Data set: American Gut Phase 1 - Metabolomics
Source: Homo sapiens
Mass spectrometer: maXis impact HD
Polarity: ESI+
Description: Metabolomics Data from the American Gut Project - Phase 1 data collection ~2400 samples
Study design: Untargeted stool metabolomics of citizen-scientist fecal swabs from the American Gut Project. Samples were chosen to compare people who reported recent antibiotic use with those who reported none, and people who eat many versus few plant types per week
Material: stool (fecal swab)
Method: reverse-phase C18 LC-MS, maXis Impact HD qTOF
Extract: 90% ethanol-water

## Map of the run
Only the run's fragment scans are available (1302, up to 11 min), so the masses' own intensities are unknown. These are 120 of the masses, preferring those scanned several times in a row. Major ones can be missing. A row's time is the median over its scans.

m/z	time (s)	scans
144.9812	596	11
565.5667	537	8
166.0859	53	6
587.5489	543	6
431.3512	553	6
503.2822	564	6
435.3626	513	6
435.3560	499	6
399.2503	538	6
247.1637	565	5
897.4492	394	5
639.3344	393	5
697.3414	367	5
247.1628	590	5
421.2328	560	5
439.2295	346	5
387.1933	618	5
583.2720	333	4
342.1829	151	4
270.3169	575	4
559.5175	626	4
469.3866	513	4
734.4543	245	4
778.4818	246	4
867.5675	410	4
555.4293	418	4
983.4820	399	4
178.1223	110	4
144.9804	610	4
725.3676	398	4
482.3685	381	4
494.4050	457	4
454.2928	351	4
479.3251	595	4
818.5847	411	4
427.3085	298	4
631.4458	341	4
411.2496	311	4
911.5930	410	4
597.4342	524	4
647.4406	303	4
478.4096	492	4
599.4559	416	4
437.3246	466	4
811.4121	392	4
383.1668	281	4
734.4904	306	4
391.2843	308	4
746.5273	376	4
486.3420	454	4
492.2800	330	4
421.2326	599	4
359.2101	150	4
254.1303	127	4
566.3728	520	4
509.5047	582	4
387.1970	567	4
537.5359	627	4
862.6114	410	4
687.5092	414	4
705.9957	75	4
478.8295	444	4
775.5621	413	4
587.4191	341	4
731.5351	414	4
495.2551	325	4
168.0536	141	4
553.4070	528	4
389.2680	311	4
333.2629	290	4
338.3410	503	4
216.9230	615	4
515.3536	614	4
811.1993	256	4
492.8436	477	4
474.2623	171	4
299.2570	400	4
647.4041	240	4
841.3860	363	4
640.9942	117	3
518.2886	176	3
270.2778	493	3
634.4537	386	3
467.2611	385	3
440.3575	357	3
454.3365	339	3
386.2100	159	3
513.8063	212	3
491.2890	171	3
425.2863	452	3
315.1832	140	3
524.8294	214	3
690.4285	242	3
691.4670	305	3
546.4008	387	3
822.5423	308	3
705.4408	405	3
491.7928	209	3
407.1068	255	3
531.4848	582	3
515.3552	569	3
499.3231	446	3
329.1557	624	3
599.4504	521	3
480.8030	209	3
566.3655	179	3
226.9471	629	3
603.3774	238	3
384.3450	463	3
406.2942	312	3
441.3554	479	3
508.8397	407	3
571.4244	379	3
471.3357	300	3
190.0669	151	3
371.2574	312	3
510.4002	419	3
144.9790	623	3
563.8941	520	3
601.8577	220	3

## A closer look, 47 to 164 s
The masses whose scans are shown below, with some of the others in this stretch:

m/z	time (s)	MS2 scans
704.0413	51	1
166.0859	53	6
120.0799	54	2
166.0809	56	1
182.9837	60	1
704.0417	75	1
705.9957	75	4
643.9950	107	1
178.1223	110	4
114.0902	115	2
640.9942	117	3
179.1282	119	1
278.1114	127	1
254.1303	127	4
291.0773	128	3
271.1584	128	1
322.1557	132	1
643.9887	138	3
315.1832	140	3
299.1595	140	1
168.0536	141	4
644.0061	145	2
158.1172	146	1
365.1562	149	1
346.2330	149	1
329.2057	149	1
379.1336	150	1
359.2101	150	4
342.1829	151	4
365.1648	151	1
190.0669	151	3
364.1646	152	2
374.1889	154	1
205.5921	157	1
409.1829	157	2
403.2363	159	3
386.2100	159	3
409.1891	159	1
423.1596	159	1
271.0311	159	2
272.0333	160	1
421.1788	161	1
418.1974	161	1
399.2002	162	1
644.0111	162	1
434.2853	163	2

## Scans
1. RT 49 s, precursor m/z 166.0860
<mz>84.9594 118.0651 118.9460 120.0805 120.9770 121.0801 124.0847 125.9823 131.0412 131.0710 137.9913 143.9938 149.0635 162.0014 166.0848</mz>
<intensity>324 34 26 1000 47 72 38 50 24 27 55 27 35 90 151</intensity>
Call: [M+H]+ of C9H11NO2: Phenylalanine, NC(Cc1ccccc1)C(=O)O. A better scan would help confirm this. (p = 0.91).
Chance of each structure for C9H11NO2 [M+H]+: 91% Phenylalanine, NC(Cc1ccccc1)C(=O)O | 9% something else
Fragment ions: 166.0848 precursor | 120.0805 C8H10N+ phenylalanine immonium

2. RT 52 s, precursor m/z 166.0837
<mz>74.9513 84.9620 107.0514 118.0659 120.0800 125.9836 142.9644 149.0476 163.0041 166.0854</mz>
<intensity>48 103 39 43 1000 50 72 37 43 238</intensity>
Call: Tentative composition C7H13NNaO2+. A better scan would help confirm this.

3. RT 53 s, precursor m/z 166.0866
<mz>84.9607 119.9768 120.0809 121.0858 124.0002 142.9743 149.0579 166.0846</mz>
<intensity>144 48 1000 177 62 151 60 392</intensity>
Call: C9H12NO2+; most likely C9H11NO2 as [M+H]+. No structure assigned. (p = 0.99).
Chance of each structure for C9H11NO2 [M+H]+: 37% Phenylalanine, NC(Cc1ccccc1)C(=O)O | 63% something else
Fragment ions: 166.0846 precursor | 120.0809 C8H10N+ (CH2O2 lost)

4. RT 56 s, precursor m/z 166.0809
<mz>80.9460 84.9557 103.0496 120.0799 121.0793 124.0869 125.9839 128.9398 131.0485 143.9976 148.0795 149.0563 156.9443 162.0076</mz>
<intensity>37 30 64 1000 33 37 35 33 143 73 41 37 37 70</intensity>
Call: Fragments with one fitting formula: 103.0496 C3H7N2O2+.

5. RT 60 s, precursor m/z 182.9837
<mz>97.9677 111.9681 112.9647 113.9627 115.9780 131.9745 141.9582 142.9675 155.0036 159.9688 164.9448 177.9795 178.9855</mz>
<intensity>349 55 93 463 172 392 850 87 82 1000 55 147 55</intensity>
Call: Likely inorganic or metal-containing ion. (p = 0.80)

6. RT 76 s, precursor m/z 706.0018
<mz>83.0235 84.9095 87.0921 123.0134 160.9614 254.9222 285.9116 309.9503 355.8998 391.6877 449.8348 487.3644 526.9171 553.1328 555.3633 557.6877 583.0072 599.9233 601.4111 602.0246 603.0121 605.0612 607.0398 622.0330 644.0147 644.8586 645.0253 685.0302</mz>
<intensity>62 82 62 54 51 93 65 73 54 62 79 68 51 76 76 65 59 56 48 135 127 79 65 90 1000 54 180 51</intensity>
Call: Fragments with one fitting formula: 87.0921 C4H11N2+, 83.0235 C3H3N2O+.

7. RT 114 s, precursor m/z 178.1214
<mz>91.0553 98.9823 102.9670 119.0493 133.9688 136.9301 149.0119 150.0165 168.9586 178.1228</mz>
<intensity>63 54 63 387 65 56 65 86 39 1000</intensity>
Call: Ion formula C11H16NO+; adduct and structure open. A better scan would help confirm this.

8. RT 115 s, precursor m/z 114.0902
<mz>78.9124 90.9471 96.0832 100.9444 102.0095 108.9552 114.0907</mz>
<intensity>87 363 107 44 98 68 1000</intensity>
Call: Likely inorganic or metal-containing ion. A better scan would help confirm this. (p = 0.64)

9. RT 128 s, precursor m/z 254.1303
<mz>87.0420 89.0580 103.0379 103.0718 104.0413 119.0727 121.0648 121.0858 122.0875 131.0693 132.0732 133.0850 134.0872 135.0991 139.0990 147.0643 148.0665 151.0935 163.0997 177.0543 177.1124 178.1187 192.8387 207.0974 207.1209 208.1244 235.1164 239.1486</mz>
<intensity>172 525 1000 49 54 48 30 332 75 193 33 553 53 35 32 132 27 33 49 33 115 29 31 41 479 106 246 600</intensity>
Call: Probably not a sample metabolite as such: magnesium adduct ion, MgC8H21N3O3Na+. (p = 0.52)

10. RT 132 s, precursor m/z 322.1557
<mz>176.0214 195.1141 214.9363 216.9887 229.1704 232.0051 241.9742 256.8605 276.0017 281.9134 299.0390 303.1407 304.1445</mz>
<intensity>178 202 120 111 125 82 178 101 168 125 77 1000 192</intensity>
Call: Tentative composition C19H20N3O2+. A better scan would help confirm this.

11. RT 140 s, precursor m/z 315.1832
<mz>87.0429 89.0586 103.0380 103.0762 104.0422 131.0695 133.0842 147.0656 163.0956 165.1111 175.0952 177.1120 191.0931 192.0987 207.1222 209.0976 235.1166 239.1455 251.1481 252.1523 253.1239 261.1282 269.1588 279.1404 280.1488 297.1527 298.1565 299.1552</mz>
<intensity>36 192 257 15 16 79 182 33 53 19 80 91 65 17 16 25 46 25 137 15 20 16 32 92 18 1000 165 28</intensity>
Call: Probably not a sample metabolite as such: magnesium adduct ion, MgC15H31O3S+. (p = 0.50)

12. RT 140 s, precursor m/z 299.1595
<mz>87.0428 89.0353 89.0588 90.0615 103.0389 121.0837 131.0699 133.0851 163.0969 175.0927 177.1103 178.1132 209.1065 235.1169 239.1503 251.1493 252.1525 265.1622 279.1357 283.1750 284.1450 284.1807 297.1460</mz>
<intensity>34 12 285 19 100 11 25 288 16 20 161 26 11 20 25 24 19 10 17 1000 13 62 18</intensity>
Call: Fragments with one fitting formula: 103.0389 C4H7O3+, 89.0588 C4H9O2+. Commonly read as 89.0588 (polyethylene glycol unit), though other structures fit.

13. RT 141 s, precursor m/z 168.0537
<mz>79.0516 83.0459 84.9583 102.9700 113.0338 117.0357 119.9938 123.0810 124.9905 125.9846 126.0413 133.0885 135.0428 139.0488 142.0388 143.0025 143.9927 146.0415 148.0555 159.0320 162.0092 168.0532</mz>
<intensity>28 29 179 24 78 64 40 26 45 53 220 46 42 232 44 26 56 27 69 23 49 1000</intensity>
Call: Fragments with one fitting formula: 113.0338 C4H5N2O2+.

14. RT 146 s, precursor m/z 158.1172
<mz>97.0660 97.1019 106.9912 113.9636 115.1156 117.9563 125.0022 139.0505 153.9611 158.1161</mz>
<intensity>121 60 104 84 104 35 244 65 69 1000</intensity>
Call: Tentative composition C8H16NO2+.

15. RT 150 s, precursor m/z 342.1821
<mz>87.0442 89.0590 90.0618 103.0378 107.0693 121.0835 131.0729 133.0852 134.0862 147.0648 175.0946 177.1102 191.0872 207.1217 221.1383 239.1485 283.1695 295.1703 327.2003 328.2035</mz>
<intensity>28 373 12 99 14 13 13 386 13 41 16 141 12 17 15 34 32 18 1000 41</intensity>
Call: Probably not a sample metabolite as such: magnesium adduct ion, MgC18H28N3S+. (p = 0.64)

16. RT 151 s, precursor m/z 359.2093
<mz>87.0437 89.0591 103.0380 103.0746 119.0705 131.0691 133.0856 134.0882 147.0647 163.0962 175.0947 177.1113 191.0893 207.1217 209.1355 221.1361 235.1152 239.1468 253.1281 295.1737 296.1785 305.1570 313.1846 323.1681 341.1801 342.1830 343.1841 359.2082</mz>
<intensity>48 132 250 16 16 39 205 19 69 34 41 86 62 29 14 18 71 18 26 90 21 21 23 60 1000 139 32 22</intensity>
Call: Probably not a sample metabolite as such: magnesium adduct ion, MgC17H35O4S+. (p = 0.81)

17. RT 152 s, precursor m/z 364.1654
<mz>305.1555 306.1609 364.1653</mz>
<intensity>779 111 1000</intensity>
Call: Tentative composition C21H22N3O3+. A better scan would help confirm this.

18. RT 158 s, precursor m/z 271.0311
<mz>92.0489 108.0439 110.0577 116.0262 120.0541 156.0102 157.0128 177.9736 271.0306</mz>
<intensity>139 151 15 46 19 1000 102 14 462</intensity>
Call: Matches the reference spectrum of sulfamethizole. Formula C9H10N4O2S2, ion [M+H]+, structure Cc1nnc(NS(=O)(=O)c2ccc(N)cc2)s1.
Fragment ions: 271.0306 precursor | 156.0102 C6H6NO2S+ from *S(=O)(=O)c1ccc(N)cc1 | 108.0439 C6H6NO+ | 92.0489 C6H6N+ from *c1ccc(N)cc1

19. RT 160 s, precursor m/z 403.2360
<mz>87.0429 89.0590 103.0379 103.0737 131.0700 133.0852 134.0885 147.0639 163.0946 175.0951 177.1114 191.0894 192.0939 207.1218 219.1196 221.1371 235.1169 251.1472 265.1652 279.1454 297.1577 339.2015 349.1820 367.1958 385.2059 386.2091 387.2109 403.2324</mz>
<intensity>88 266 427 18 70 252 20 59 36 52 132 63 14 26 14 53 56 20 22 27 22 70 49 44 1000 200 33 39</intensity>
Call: Probably not a sample metabolite as such: magnesium adduct ion, MgC14H36N4O6Na+. (p = 0.73)

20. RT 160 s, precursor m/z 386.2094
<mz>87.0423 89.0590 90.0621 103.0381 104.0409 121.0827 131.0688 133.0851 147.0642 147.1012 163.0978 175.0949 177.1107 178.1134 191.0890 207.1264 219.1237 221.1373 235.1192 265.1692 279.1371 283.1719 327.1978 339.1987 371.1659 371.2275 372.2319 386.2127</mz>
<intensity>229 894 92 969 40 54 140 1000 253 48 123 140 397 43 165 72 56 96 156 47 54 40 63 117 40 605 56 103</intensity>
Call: Probably not a sample metabolite as such: magnesium adduct ion, MgC13H34N2O9+. (p = 0.74)

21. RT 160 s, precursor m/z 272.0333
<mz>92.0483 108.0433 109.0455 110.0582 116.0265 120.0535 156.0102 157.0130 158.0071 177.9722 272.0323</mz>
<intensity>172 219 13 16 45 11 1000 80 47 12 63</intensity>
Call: Ranked ion formulas (unconfirmed): C9H10N3O5S+ 0.81. The first would be C9H9N3O5S as [M+H]+. If C9H10N3O5S+: assigned product ions: 156.0102 C6H6NO2S+, 116.0265 C3H6N3S+, 108.0433 C6H6NO+, 92.0483 C6H6N+.

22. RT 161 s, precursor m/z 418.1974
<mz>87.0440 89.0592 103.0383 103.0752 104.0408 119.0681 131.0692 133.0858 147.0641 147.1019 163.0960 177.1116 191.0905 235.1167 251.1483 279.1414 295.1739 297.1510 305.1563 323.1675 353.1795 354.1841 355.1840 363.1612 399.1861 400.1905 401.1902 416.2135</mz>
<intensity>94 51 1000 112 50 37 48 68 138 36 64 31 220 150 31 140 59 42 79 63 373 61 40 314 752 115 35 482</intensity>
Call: Tentative composition C21H28N3O6+.

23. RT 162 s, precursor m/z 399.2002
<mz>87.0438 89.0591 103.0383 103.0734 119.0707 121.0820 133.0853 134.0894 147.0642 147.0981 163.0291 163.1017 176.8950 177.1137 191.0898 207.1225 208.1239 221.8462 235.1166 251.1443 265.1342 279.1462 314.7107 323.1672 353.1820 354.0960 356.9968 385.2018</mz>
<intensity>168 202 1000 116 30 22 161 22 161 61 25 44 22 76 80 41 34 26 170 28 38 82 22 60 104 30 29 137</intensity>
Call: Tentative composition C20H31O8+. A better scan would help confirm this. (p = 0.73).
Fragment ions: 235.1166 C10H19O6+ | 207.1225 C9H19O5+ | 147.0642 C6H11O4+ | 133.0853 C6H13O3+ | 103.0383 C4H7O3+ | 89.0591 C4H9O2+ | 87.0438 C4H7O2+

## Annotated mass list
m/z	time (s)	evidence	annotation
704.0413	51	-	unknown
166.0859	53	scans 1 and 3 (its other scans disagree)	likely Phenylalanine, C9H11NO2 [M+H]+
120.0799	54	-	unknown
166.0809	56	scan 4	unknown
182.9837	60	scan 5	probably an inorganic or metal-containing ion
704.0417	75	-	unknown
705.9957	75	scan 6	unknown
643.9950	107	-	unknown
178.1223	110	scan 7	probably C11H16NO+
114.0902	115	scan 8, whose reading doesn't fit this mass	unknown
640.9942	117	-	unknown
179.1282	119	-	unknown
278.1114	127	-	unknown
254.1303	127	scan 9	probably a magnesium adduct ion
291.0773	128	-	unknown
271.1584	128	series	probably a PEG-type polymer or detergent, one of a series 44.026 Da apart in neutral mass
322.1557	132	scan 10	tentatively C19H20N3O2+
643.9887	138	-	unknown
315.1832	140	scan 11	probably a magnesium adduct ion, in a PEG-type series, so probably a contaminant
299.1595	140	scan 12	unknown
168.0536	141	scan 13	unknown
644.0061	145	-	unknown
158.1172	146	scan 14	tentatively C8H16NO2+
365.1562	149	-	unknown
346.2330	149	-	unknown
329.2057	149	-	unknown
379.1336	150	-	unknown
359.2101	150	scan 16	probably a magnesium adduct ion, in a PEG-type series, so probably a contaminant
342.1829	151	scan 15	probably a magnesium adduct ion, in a PEG-type series, so probably a contaminant
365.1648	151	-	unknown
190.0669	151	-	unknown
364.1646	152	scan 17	tentatively C21H22N3O3+
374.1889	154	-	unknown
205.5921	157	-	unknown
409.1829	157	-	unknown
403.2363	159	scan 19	probably a magnesium adduct ion, in a PEG-type series, so probably a contaminant
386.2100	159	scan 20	probably a magnesium adduct ion, in a PEG-type series, so probably a contaminant
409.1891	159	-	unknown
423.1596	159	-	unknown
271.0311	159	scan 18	putatively sulfamethizole, C9H10N4O2S2 [M+H]+, often an added standard
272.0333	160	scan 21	unknown
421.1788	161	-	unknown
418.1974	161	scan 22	tentatively C21H28N3O6+
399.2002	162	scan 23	tentatively C20H31O8+
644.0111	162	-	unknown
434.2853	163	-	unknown